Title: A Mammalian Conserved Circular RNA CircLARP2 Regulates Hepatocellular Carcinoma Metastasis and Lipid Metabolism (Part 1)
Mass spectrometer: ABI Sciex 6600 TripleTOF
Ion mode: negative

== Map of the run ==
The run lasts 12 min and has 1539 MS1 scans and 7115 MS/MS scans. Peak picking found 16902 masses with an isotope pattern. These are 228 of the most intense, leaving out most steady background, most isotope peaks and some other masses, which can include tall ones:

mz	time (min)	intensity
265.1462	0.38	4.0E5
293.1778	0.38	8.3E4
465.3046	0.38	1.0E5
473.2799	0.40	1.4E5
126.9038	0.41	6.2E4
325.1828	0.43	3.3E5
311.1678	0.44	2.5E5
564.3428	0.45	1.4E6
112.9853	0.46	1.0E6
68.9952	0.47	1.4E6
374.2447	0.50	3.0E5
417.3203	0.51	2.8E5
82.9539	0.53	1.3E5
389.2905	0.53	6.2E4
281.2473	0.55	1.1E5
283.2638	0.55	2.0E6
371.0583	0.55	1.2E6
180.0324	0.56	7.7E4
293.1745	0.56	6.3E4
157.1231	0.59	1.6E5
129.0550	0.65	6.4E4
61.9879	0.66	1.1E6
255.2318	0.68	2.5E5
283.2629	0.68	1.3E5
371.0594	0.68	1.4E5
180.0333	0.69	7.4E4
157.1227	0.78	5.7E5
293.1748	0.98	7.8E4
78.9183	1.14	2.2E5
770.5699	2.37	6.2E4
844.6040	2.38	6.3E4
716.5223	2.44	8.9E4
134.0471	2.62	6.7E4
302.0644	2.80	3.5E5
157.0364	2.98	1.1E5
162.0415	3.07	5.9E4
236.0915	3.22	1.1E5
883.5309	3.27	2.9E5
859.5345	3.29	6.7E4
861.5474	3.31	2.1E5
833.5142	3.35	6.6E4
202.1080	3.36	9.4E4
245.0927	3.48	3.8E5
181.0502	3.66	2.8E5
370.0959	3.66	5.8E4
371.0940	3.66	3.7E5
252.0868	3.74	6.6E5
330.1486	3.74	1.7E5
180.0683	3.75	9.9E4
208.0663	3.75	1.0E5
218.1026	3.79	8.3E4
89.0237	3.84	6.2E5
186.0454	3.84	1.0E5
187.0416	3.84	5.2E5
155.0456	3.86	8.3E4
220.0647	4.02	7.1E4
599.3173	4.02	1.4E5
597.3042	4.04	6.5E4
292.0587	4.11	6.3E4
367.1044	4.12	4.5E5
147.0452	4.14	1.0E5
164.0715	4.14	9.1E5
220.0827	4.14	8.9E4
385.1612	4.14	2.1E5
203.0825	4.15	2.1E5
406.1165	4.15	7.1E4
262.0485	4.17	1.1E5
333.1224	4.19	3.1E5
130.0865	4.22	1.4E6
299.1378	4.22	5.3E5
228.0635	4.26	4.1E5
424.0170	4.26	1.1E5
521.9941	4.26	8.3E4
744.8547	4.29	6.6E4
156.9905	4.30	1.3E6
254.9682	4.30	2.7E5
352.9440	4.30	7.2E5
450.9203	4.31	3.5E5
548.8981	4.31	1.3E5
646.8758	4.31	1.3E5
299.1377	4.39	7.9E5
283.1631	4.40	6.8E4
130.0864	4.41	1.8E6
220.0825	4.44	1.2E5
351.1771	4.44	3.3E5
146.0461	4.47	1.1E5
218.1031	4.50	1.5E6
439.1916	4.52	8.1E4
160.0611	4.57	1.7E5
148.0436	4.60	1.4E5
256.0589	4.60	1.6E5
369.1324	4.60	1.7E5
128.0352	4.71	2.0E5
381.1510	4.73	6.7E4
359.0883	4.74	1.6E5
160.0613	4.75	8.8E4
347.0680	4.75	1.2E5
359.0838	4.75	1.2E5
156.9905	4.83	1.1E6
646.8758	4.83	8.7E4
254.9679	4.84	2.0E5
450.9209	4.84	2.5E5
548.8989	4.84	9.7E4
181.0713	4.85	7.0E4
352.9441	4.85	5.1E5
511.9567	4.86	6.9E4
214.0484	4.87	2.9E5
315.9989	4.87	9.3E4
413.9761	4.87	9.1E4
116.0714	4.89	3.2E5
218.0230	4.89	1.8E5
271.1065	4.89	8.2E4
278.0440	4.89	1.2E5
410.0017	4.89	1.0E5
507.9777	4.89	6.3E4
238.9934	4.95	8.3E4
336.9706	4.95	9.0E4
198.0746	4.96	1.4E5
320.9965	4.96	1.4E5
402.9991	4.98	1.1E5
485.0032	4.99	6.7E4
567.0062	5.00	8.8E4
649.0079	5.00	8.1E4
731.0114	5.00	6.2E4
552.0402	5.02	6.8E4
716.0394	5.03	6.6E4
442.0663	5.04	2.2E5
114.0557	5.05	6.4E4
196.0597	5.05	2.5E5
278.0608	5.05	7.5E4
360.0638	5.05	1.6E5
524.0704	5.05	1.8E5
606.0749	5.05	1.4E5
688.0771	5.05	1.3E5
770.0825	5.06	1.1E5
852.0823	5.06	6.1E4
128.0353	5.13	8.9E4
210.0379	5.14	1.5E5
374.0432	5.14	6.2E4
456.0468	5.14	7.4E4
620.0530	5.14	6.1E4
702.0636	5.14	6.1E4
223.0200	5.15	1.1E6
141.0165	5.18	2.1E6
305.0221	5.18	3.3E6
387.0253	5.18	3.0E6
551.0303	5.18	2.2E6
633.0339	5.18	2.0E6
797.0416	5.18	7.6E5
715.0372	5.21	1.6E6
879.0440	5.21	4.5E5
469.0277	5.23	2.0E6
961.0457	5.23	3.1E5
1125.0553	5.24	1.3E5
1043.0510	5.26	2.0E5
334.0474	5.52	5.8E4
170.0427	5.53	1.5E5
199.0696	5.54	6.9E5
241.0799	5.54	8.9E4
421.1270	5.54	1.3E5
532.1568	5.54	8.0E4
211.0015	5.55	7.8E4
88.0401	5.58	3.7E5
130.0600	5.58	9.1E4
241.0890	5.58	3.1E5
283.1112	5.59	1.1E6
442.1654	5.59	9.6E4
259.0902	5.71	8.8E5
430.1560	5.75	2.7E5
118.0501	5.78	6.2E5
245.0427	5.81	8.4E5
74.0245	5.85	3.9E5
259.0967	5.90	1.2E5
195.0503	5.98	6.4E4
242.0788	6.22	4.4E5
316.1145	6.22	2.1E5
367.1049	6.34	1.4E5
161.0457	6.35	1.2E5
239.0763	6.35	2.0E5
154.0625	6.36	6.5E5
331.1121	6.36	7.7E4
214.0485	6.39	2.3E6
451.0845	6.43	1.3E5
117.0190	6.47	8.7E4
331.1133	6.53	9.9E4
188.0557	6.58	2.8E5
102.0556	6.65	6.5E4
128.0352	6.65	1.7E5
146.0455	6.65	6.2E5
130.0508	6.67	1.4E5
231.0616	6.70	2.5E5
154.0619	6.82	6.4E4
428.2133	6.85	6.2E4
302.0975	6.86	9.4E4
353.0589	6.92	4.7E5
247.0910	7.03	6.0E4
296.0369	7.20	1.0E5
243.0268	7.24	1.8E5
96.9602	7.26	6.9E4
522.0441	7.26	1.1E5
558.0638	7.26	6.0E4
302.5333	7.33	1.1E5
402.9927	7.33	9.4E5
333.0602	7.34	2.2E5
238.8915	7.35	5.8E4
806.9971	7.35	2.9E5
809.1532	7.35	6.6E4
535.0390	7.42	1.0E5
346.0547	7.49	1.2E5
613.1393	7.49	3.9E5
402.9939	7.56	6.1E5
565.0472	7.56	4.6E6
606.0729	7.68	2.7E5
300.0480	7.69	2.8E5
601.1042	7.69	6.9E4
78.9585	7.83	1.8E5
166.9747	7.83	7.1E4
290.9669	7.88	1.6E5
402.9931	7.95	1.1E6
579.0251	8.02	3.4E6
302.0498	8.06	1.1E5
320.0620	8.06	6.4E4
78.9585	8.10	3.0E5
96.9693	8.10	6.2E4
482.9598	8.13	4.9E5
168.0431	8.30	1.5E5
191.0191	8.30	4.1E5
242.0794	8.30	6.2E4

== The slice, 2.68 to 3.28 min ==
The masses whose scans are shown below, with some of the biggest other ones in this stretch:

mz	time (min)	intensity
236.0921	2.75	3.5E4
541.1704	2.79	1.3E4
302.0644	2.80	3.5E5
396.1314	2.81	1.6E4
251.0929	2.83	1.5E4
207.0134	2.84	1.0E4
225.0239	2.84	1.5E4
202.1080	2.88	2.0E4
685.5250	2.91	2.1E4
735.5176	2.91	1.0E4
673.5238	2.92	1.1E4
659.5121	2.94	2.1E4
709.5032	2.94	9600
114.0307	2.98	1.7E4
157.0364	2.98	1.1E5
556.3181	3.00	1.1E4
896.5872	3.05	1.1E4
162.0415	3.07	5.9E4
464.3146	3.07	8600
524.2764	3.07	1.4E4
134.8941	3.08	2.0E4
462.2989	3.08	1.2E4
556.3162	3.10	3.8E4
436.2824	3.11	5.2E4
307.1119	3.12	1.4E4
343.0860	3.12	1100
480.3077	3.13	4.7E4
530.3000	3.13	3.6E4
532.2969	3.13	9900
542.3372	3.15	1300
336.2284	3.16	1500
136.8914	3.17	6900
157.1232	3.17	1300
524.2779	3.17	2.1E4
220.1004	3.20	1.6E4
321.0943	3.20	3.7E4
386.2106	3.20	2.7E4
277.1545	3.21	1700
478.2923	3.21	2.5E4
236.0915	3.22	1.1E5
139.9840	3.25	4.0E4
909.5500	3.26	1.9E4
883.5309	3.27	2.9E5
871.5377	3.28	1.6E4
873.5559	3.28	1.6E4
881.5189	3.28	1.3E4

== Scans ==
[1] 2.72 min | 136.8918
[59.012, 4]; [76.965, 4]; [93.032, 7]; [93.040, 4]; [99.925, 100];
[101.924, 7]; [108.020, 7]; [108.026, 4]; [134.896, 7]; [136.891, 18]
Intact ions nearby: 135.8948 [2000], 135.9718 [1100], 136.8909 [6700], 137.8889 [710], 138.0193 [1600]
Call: Likely inorganic or metal-containing ion. (p = 0.80)

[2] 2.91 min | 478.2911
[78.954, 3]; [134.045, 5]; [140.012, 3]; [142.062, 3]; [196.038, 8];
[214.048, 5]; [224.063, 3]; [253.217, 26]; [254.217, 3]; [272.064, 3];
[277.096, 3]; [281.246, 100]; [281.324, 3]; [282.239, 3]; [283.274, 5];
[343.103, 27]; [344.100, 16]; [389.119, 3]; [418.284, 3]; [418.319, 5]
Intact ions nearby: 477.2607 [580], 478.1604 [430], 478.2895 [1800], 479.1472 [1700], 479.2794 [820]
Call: LPE 18:1, C23H46NO7P, [M-H]-; lysophosphatidylethanolamine by its class-specific fragments. The chain is known only by its carbons and double bonds.
Peaks: 281.246 C18H33O2- | 253.217 C16H29O2- | 214.048 C5H13NO6P- | 196.038 C5H11NO5P- | 134.045 C4H8NO4-

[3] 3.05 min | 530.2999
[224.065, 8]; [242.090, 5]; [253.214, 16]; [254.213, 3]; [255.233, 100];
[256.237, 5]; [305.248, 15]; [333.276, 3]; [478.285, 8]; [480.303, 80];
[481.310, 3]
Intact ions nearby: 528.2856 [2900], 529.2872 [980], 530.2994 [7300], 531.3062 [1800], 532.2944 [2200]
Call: Likely the lipid LPC 16:0 (C24H50NO7P, [M+Cl]-). (p = 0.82).
Peaks: 255.233 C16H31O2-

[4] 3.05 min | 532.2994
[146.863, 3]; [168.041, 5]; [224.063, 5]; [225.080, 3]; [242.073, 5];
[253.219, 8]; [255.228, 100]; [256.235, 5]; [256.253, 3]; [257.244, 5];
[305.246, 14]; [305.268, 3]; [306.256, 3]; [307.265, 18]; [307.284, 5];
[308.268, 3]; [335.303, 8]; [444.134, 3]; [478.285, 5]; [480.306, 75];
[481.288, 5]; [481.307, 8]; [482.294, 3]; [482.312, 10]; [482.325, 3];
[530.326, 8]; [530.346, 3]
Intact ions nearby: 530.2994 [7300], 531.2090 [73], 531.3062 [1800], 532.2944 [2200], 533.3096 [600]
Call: Ion formula C24H50ClNO7P-; adduct and structure open. The selected precursor is its M+2 isotope peak.

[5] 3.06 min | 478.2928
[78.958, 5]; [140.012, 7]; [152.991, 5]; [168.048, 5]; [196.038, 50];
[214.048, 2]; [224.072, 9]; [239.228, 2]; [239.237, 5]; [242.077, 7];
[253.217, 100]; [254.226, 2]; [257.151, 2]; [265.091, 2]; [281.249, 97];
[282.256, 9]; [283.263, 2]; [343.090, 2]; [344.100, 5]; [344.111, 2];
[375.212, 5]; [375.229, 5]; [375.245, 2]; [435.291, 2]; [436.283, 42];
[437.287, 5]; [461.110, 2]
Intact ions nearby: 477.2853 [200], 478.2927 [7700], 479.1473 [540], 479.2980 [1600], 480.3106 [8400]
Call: Lipid: LPE 18:1 (C23H46NO7P, [M-H]-).
Peaks: 436.283 C21H43NO6P- loss of C2H2O | 375.229 C19H36O5P- | 375.212 C22H32O3P- | 281.249 C18H33O2- | 253.217 C16H29O2- | 239.237 C16H31O- | 196.038 C5H11NO5P- | 140.012 C2H7NO4P- | 78.958 O3P-

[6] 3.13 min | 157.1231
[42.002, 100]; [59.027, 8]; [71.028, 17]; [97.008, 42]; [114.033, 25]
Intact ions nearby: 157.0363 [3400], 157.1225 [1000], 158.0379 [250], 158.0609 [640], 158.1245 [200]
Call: Best ion formula, uncertain: C9H17O2-. Much of the strong signal is not assigned to this ion. The spectrum may be mixed.

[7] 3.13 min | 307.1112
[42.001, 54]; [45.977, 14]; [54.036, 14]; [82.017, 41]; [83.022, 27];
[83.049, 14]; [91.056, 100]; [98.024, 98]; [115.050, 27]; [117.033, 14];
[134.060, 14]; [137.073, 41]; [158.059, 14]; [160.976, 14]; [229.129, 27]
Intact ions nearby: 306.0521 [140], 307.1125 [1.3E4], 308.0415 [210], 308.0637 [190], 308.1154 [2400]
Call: Likely benzylpenilloic acid, CC1(C)SC(CNC(=O)Cc2ccccc2)NC1C(=O)O (C15H20N2O3S, [M-H]-). (p = 0.71).
Candidates for C15H20N2O3S [M-H]-, with the chance of each: benzylpenilloic acid, CC1(C)SC(CNC(=O)Cc2ccccc2)NC1C(=O)O (0.71) | other (0.29)
Peaks: 137.073 C7H9N2O- | 134.060 C8H8NO- from *NC(=O)Cc1ccccc1 | 115.050 C4H7N2O2- | 98.024 C4H4NO2- | 91.056 C7H7- from *Cc1ccccc1 | 54.036 C3H4N-

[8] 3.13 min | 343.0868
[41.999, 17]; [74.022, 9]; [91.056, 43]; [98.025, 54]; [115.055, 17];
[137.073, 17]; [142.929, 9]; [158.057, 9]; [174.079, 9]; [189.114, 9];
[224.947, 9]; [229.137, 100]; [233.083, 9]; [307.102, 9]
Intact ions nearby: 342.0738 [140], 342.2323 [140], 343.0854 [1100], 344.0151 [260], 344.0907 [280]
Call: Appears at about the same time as scan 7, and together they fit one molecule, C15H20N2O3S, as [M-H]- there and [M+Cl]- here. The ion is then C15H20ClN2O3S-.
Peaks: 115.055 C9H7- | 98.025 C4H4NO2- | 91.056 C7H7- | 41.999 CNO-

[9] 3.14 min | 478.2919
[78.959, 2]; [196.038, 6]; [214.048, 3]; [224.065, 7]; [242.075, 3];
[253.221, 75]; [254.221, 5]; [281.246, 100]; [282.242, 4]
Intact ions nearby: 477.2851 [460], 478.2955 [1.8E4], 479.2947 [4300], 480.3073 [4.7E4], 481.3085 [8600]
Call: lysophosphatidylethanolamine; LPE 18:1; C23H46NO7P; [M-H]-.
Peaks: 281.246 C18H33O2- | 196.038 C5H11NO5P-

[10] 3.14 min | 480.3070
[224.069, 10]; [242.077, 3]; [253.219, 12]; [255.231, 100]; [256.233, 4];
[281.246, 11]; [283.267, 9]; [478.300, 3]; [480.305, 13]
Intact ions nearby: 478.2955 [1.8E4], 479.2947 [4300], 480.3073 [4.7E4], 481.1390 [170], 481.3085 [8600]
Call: Best ion formula, uncertain: C23H47NO7P-.

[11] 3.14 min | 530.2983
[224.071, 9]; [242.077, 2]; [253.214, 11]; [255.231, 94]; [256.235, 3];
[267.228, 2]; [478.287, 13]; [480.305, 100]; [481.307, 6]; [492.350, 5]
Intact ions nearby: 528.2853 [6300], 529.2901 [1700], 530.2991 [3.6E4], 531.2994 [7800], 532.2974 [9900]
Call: Ion formula C24H50ClNO7P-; adduct and structure open.

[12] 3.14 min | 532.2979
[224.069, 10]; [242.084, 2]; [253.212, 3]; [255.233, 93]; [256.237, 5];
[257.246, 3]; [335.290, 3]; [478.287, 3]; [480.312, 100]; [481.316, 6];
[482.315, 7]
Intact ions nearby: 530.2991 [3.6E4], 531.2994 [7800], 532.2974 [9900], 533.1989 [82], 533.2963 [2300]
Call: Ion formula C24H50ClNO7P-; adduct and structure open. (p = 0.94) Likely class: Glycerophospholipids. The selected precursor is its M+2 isotope peak.

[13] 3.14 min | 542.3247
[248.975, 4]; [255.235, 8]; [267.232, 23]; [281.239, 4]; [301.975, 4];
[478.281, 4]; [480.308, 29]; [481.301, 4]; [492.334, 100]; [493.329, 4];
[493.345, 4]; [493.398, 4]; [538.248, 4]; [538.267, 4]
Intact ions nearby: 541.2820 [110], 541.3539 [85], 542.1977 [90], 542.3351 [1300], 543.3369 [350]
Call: Best ion formula, uncertain: C28H49NO7P-.

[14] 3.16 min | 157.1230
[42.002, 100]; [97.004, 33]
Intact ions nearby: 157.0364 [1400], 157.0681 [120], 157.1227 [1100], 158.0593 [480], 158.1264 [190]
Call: Best ion formula, uncertain: C9H17O2-. Much of the strong signal is not assigned to this ion. The spectrum may be mixed.

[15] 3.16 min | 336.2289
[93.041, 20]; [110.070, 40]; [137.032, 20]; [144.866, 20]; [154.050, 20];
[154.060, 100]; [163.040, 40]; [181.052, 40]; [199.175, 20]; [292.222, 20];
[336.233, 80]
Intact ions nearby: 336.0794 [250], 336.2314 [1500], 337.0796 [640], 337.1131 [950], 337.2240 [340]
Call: Best ion formula, uncertain: C18H30N3O3-.

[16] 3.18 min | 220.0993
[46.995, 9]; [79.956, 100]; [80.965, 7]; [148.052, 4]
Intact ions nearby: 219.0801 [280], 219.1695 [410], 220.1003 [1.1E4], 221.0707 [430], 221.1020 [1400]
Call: Tentative formulas, best first: C9H18NO3S- 0.58. Top candidate: [M-H]- of C9H19NO3S. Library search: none.

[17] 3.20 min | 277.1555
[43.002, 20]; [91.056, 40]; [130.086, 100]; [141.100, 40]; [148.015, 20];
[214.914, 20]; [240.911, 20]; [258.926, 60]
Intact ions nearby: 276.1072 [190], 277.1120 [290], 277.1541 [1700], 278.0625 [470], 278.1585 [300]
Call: Best ion formula, uncertain: C15H21N2O3-. This scan alone may not settle the call. Much of the strong signal is not assigned to this ion.

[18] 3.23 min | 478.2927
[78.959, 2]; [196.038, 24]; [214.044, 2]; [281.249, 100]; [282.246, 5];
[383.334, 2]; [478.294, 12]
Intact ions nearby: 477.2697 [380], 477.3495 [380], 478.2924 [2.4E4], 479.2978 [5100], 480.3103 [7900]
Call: lysophosphatidylethanolamine; LPE 18:1; C23H46NO7P; [M-H]-.
Peaks: 478.294 C23H45NO7P- precursor | 281.249 C18H33O2- | 196.038 C5H11NO5P-

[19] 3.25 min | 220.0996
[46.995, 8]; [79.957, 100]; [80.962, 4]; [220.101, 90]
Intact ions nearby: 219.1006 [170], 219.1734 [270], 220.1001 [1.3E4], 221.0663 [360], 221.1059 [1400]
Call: Tentative formulas, best first: C9H18NO3S- 0.32. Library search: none.

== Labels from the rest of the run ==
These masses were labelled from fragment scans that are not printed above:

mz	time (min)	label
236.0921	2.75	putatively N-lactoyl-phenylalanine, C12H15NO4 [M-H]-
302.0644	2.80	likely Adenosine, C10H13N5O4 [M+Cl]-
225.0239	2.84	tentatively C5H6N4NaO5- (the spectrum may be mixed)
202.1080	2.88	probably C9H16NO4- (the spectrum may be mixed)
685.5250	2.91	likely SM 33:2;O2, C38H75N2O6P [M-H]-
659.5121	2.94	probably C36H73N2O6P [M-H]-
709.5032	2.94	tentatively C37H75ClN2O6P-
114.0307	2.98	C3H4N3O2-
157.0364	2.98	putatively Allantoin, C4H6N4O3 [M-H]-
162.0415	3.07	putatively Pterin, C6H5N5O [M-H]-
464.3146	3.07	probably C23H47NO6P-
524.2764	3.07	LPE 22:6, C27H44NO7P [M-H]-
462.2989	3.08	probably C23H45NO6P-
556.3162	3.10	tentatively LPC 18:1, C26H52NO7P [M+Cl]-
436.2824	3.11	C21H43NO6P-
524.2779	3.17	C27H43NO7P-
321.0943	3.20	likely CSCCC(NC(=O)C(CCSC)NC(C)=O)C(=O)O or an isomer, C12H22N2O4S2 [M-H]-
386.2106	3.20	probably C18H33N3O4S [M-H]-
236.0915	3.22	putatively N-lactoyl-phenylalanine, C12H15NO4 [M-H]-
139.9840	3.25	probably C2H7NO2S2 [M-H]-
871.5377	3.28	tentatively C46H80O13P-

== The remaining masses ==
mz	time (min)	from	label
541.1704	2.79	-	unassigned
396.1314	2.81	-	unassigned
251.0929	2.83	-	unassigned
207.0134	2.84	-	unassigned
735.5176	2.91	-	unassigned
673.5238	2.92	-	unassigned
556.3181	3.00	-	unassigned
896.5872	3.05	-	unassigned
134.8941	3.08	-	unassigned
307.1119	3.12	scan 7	likely benzylpenilloic acid, C15H20N2O3S [M-H]-
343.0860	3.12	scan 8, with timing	probably [M+Cl]- of the molecule that gives 307.1119 (likely benzylpenilloic acid)
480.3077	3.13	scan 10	tentatively C23H47NO7P-
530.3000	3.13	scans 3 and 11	likely LPC 16:0, C24H50NO7P [M+Cl]-
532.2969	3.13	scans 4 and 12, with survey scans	probably an isotope peak of 530.3000
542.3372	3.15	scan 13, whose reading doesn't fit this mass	unassigned
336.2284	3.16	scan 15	tentatively C18H30N3O3-
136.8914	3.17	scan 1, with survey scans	probably an isotope peak of 134.8941
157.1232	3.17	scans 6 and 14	tentatively C9H17O2- (the spectrum may be mixed)
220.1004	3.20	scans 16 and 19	unassigned
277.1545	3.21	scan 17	tentatively C15H21N2O3- (the spectrum may be mixed)
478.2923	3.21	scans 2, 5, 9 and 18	LPE 18:1, C23H46NO7P [M-H]-
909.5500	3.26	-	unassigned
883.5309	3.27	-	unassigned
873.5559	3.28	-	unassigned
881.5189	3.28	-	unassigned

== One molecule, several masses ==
- At 3.12 min, 2 masses probably come from one molecule, likely benzylpenilloic acid (C15H20N2O3S): 307.1119 [M-H]- and 343.0860 [M+Cl]-.